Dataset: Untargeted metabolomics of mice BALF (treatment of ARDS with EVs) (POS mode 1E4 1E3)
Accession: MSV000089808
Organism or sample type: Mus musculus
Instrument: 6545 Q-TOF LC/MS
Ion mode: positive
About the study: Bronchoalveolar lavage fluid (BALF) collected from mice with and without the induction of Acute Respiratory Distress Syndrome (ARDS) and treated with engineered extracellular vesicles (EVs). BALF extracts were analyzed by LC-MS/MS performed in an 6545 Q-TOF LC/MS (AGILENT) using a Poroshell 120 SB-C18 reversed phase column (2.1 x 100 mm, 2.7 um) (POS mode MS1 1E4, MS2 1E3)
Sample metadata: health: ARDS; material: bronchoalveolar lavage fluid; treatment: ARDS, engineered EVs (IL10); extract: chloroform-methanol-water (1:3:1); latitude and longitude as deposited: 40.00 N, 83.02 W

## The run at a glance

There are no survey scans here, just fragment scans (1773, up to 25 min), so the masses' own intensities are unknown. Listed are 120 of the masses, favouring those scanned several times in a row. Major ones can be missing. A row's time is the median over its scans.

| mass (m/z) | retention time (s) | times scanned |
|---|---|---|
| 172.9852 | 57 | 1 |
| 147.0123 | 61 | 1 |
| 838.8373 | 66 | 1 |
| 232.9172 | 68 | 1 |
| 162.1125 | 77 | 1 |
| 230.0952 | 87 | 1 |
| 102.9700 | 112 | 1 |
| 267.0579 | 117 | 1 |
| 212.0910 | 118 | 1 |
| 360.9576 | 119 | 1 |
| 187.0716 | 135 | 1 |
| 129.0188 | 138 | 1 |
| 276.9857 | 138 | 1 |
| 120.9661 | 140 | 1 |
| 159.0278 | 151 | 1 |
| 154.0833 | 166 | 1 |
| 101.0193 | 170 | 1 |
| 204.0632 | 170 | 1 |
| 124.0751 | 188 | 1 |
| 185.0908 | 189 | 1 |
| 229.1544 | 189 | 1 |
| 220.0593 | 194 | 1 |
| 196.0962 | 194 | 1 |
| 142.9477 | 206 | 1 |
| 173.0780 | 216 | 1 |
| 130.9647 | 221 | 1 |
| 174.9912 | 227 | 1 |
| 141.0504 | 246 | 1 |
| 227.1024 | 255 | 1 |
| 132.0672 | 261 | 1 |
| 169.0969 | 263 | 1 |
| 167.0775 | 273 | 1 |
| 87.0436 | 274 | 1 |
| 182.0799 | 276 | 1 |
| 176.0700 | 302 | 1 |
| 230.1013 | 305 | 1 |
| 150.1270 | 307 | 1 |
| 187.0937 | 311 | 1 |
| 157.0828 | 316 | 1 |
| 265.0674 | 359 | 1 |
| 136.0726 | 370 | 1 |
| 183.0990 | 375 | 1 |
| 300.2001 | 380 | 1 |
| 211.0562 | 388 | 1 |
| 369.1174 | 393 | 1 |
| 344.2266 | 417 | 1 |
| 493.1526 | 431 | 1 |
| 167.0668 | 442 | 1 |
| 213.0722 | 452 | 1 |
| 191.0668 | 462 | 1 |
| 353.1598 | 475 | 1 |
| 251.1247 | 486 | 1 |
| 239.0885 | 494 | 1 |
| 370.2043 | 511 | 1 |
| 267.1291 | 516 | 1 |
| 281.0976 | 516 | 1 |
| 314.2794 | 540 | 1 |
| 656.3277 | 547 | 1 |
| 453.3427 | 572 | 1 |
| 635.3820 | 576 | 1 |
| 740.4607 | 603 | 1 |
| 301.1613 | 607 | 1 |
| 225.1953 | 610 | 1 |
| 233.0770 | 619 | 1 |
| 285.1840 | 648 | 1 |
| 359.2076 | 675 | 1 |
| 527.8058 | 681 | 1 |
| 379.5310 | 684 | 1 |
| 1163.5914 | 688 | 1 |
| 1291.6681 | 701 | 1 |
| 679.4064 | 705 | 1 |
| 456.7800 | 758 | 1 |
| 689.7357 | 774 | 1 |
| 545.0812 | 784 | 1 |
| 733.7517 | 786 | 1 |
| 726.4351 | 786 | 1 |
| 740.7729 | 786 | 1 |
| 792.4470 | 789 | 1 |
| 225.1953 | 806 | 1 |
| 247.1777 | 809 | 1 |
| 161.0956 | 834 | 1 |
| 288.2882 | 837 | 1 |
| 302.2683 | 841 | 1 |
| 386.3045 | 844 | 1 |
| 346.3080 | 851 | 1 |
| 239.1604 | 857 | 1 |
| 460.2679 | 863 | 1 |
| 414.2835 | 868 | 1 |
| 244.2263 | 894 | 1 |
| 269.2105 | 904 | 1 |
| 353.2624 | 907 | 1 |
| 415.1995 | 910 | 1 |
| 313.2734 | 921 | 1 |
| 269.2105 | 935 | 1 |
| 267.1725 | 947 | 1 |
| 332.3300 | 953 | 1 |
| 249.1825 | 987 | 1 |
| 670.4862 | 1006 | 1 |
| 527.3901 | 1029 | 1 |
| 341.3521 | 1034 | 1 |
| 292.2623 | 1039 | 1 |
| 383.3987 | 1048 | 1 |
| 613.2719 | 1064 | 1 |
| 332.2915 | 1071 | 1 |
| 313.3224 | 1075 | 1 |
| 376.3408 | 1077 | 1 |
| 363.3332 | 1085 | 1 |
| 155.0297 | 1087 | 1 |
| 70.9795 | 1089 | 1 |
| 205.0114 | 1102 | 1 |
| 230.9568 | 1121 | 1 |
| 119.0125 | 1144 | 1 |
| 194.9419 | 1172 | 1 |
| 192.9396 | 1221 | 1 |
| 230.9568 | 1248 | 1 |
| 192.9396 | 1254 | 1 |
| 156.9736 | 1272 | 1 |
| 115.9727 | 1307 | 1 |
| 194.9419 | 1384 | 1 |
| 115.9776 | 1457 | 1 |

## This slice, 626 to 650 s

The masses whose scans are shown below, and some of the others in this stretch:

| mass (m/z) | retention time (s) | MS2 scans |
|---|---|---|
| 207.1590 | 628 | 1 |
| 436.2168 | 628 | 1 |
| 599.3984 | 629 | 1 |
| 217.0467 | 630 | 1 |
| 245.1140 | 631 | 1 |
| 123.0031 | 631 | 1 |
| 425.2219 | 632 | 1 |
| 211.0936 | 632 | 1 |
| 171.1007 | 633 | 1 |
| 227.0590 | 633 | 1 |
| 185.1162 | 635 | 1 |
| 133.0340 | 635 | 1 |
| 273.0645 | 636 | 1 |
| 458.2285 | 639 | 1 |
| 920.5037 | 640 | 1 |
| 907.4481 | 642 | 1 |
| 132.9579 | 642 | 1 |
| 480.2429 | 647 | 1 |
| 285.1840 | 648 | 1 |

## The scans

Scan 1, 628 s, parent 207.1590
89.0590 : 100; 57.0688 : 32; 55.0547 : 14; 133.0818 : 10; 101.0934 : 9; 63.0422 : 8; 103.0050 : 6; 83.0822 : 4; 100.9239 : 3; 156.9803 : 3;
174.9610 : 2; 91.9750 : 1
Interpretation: Ion C10H23O4+, likely [M+H]+ of C10H22O4; structure open. This scan alone may not settle the call. Confidence 0.87.
Possible structures for C10H22O4 [M+H]+ (probability):
Triethylene glycol monobutyl ether, CCCCOCCOCCOCCO, p=0.26
something else, p=0.74
Peak assignments:
m/z 55.0547 C4H7+
m/z 57.0688 C4H9+
m/z 89.0590 C4H9O2+

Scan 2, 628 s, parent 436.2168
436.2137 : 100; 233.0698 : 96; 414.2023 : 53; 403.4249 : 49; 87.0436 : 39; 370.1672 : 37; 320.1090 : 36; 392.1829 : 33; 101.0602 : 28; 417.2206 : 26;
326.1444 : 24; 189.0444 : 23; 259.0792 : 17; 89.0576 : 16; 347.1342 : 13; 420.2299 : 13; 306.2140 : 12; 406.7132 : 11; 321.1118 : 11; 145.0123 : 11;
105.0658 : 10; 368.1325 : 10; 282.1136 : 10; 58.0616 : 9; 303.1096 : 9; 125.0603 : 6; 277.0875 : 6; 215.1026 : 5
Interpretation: Not annotated.

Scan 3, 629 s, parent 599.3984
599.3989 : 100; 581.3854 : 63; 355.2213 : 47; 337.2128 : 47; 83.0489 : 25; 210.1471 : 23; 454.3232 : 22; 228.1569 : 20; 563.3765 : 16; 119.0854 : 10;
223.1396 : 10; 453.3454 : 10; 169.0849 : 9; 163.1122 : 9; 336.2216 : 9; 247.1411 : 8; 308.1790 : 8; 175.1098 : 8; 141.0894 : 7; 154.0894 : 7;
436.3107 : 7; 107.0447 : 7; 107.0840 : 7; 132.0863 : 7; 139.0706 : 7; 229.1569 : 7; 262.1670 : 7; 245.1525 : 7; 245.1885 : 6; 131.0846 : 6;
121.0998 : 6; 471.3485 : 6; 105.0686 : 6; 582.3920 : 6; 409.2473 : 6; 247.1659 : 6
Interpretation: Ion C30H55N4O8+, likely [M+H]+ of C30H54N4O8; structure open. This scan alone may not settle the call. Confidence 0.91.
Possible structures for C30H54N4O8 [M+H]+ (probability):
O=C(O)CCCCC(=O)NCCCCCCNC(=O)CCCCC(=O)NCCCCCCNC(=O)CCCCC(=O)O (in silico), p=0.11
O=C(O)CCCCCNC(=O)CCCCCNC(=O)CCCCCNC(=O)CCCCCNC(=O)CCCCC(=O)O, p=0.05
O=C(O)CCCCCNC(=O)CCCCCNC(=O)CCCCC(=O)NCCCCCC(=O)NCCCCCC(=O)O, p=0.03
something else, p=0.81
Peak assignments:
m/z 83.0489 C5H7O+
m/z 105.0686 C8H9+
m/z 107.0447 C2H7N2O3+
m/z 107.0840 C8H11+
m/z 119.0854 C9H11+
m/z 121.0998 C9H13+
m/z 131.0846 C10H11+
m/z 139.0706 C3H11N2O4+
m/z 163.1122 C11H15O+
m/z 169.0849 C9H13O3+
m/z 223.1396 C7H19N4O4+
m/z 245.1525 C16H21O2+
m/z 245.1885 C17H25O+
m/z 247.1659 C11H23N2O4+
m/z 308.1790 C12H26N3O6+
m/z 337.2128 C18H29N2O4+
m/z 355.2213 C18H31N2O5+
m/z 563.3765 C30H51N4O6+ (loss of 2 H2O)
m/z 581.3854 C30H53N4O7+ (loss of H2O)
m/z 599.3989 precursor

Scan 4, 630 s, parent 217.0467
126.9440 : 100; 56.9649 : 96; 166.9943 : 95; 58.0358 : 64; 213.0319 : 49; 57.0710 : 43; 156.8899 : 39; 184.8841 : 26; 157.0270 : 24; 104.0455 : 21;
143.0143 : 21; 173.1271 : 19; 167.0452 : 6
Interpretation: Precursor loses C2H4O2 to 157.0270.

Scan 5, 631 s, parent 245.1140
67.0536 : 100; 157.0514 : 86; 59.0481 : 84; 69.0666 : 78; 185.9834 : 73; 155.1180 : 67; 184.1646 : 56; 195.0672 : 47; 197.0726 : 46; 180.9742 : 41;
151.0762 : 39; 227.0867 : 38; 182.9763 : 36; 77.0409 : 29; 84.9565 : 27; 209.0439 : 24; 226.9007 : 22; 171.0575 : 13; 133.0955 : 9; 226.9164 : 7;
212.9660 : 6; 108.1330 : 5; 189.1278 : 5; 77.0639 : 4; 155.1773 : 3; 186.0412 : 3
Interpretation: Elutes with scan 1, and together they fit one molecule, C10H22O4, as [M+H]+ there and [M+K]+ here. Without that clue: Not annotated.

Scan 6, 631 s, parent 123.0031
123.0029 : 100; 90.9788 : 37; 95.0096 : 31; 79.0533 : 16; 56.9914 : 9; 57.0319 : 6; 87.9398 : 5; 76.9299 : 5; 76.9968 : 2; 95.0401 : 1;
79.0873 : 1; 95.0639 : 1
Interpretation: Reads as inorganic or metal-containing ion. This scan alone may not settle the call. Confidence 0.61.

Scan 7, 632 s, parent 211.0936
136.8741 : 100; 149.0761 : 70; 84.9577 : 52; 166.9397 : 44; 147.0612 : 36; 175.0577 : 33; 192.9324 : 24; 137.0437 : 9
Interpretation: Tentative composition C9H16NaO4+. Another ion of the same compound would help confirm this. Much of the strong signal is not assigned to this ion.

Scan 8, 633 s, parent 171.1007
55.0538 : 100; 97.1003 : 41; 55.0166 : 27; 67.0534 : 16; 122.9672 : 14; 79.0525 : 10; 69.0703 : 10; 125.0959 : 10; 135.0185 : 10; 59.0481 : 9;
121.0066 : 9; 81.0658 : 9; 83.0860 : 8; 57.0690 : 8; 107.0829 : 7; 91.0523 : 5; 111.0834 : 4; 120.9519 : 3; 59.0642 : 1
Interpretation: Composition C9H15O3+; not identified further. Confidence 1.00. Class: Lactones.
Peak assignments:
m/z 55.0166 C3H3O+
m/z 55.0538 C4H7+
m/z 57.0690 C4H9+
m/z 59.0481 C3H7O+
m/z 67.0534 C5H7+
m/z 69.0703 C5H9+
m/z 83.0860 C6H11+ (loss of C3H4O3)
m/z 97.1003 C7H13+ (loss of C2H2O3)
m/z 125.0959 C8H13O+ (loss of CH2O2)

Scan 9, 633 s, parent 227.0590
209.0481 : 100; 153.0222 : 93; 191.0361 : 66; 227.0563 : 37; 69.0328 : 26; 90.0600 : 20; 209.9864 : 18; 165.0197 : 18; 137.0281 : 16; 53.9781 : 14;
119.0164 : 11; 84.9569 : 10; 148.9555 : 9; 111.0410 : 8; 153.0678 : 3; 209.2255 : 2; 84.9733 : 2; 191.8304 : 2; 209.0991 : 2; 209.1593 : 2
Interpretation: Likely calcium adduct ion: CaC9H15O4+. Confidence 0.86.

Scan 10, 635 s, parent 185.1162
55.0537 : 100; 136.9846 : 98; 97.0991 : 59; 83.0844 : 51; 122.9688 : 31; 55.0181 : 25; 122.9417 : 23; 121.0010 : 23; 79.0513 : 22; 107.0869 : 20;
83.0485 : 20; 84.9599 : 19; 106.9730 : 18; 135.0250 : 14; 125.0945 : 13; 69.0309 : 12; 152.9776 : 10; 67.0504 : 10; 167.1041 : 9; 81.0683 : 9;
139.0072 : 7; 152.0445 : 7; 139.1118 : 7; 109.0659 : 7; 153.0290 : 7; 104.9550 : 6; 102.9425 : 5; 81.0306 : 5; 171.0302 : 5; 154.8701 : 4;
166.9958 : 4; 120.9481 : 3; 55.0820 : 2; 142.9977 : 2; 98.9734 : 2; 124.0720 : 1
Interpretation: Tentative composition C10H17O3+. This spectrum alone may not be enough to confirm it. Much of the strong signal is not assigned to this ion.

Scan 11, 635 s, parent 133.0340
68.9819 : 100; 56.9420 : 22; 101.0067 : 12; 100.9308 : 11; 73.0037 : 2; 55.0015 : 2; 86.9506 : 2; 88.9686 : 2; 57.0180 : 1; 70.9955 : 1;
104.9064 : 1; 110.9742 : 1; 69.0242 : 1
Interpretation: Likely magnesium adduct ion: MgC3H9O4+. Confidence 0.74.

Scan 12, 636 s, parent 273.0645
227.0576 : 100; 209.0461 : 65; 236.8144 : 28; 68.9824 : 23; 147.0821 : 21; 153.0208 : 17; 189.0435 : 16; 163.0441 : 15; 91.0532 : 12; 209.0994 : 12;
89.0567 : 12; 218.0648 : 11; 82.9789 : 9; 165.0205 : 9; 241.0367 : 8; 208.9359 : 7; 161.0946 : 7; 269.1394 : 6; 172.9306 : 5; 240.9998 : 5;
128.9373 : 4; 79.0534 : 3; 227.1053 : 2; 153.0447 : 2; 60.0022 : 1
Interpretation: Ranked ion formulas (unconfirmed): C9H13N4O4S+ 0.29. Precursor loses CH2O2 to 227.0576.

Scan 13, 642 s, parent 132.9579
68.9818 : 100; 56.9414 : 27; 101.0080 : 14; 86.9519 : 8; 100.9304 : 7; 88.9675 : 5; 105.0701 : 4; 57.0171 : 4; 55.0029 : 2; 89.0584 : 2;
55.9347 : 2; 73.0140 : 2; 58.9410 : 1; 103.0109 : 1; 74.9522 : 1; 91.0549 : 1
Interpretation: Reads as inorganic or metal-containing ion. Confidence 0.80.

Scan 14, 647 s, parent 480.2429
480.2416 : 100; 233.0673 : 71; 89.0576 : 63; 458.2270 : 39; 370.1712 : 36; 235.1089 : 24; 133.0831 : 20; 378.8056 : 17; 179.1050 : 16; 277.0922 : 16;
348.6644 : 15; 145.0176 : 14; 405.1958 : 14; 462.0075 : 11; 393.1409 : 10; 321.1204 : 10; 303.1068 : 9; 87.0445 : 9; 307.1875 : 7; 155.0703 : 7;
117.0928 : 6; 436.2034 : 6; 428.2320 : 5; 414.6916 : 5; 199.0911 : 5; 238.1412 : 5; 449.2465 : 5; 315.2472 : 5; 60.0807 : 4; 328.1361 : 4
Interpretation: No annotation.

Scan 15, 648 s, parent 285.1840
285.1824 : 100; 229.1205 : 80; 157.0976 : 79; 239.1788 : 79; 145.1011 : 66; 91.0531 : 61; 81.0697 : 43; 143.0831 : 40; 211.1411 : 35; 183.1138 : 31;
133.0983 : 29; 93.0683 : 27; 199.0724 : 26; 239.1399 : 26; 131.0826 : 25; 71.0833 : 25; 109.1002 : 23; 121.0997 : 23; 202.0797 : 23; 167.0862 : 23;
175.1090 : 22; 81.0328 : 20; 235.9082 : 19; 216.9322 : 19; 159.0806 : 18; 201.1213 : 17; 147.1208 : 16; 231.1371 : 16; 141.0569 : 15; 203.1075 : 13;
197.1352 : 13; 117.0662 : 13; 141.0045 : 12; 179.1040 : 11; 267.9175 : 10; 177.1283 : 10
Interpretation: Composition C19H25O2+; not identified further.

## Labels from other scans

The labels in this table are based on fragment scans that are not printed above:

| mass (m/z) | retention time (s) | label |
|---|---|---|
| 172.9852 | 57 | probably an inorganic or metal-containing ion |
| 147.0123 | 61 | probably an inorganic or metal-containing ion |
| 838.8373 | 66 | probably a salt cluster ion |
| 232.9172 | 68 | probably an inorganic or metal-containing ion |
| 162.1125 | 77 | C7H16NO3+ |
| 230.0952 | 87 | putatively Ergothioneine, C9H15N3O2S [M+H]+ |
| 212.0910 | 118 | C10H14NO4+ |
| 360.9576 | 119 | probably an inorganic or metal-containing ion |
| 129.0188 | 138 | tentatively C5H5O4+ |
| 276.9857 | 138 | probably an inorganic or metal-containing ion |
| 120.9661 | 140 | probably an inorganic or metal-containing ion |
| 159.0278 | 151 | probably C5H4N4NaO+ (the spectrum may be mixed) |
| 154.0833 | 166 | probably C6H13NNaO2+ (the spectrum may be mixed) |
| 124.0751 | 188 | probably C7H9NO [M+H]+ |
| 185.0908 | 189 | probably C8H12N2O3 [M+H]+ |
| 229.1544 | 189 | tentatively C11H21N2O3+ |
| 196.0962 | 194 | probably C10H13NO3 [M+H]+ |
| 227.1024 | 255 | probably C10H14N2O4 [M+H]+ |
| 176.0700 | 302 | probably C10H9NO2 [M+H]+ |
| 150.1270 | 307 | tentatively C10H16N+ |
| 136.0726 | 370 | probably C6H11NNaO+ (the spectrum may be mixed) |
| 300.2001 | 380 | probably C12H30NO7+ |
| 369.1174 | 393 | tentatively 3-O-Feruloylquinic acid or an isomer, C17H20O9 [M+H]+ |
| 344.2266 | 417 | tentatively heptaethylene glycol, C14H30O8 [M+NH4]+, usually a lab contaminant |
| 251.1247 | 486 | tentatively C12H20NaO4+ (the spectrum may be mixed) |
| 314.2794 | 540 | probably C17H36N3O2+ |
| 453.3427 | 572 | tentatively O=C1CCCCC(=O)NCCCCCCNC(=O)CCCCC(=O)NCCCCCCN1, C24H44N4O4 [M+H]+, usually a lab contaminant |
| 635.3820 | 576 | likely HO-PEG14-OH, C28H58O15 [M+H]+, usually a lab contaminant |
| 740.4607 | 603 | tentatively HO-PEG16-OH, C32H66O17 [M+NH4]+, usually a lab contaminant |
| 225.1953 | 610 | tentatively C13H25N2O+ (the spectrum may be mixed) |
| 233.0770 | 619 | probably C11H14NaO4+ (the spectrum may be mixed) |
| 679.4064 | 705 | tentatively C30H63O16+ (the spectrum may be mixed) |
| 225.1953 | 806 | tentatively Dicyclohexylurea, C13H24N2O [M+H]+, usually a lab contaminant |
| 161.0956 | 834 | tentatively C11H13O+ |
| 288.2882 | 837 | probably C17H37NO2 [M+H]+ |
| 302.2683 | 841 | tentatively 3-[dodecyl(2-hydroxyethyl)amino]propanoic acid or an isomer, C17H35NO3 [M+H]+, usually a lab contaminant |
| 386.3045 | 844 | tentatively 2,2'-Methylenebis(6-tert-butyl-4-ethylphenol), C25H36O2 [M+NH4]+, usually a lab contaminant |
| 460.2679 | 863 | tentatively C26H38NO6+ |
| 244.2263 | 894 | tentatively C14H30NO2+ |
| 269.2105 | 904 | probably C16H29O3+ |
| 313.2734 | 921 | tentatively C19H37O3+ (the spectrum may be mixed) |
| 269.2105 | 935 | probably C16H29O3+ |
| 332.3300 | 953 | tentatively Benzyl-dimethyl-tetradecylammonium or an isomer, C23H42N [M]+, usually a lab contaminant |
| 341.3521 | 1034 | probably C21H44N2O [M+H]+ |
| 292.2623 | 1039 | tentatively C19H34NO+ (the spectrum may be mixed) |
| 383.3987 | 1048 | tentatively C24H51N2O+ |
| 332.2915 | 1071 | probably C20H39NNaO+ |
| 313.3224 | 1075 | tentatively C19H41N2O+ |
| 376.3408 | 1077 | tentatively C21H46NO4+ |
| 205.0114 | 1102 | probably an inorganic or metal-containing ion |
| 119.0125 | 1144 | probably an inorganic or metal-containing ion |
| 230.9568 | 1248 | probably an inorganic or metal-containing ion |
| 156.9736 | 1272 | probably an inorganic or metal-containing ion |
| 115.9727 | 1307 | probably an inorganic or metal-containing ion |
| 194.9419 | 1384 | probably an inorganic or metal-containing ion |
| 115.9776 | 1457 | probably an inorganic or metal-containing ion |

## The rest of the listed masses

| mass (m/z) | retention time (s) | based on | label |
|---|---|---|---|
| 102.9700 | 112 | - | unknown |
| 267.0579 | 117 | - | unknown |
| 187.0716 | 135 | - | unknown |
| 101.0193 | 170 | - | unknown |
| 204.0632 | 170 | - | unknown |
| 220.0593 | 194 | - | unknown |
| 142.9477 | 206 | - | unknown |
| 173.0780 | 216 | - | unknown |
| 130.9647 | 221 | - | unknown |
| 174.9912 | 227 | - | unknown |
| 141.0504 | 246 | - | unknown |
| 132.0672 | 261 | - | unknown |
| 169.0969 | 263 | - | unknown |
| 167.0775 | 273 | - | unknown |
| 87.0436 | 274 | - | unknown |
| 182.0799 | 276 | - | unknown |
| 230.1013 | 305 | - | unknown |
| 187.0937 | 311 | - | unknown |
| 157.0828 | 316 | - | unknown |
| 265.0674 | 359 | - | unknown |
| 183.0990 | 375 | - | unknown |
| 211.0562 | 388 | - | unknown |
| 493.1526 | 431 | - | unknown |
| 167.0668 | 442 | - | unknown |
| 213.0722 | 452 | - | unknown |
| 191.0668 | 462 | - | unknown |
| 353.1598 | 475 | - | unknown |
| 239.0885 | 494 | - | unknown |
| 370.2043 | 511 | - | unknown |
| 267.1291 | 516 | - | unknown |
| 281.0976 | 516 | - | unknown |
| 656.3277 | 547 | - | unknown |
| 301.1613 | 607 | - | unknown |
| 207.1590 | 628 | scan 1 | probably C10H22O4 [M+H]+ |
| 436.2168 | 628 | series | likely a PEG-type polymer or detergent, in a series 44.026 Da apart in neutral mass |
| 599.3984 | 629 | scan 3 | probably C30H54N4O8 [M+H]+ |
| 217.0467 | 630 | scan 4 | unknown |
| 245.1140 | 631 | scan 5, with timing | probably [M+K]+ of the molecule that gives 207.1590 (C10H22O4) |
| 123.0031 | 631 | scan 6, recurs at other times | probably an inorganic or metal-containing ion (perhaps background, or a peak's tail) |
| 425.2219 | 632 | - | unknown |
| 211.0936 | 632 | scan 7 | tentatively C9H16NaO4+ (the spectrum may be mixed) |
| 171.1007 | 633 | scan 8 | C9H15O3+ |
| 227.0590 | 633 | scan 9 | probably a calcium adduct ion |
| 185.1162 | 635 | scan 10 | tentatively C10H17O3+ (the spectrum may be mixed) |
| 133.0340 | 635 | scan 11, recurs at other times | probably a magnesium adduct ion (perhaps background, or a peak's tail) |
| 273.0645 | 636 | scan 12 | unknown |
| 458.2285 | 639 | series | likely a PEG-type polymer or detergent, in a series 44.026 Da apart in neutral mass |
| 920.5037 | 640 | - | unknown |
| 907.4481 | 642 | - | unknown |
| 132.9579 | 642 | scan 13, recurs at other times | probably an inorganic or metal-containing ion (perhaps background, or a peak's tail) |
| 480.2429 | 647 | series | likely a PEG-type polymer or detergent, in a series 44.026 Da apart in neutral mass |
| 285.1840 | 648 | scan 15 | probably C19H25O2+ |
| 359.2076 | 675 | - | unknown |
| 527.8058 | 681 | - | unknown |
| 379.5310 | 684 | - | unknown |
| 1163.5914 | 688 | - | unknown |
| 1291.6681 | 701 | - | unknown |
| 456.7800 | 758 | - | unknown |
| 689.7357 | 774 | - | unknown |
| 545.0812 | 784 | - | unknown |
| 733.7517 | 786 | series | likely a PEG-type polymer or detergent, in a series 44.026 Da apart in neutral mass |
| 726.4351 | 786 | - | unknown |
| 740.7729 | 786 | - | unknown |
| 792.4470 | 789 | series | likely a PEG-type polymer or detergent, in a series 44.026 Da apart in neutral mass |
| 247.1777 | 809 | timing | probably [M+Na]+ of the molecule that gives 225.1953 (tentatively Dicyclohexylurea), usually a lab contaminant |
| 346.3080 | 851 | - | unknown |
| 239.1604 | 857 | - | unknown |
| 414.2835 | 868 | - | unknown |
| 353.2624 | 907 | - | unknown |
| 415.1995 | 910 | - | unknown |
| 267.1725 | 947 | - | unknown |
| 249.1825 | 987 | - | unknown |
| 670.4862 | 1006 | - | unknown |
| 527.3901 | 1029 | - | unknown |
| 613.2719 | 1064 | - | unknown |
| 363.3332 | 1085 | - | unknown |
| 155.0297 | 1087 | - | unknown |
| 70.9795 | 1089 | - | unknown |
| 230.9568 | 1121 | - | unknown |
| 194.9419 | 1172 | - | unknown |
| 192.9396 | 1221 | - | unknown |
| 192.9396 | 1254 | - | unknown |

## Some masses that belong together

- At 628 s, 2 masses probably come from one molecule, C10H22O4: 207.1590 [M+H]+ and 245.1140 [M+K]+.
- At 806 s, 2 masses probably come from one molecule, tentatively Dicyclohexylurea (C13H24N2O), usually a lab contaminant: 225.1953 [M+H]+ and 247.1777 [M+Na]+.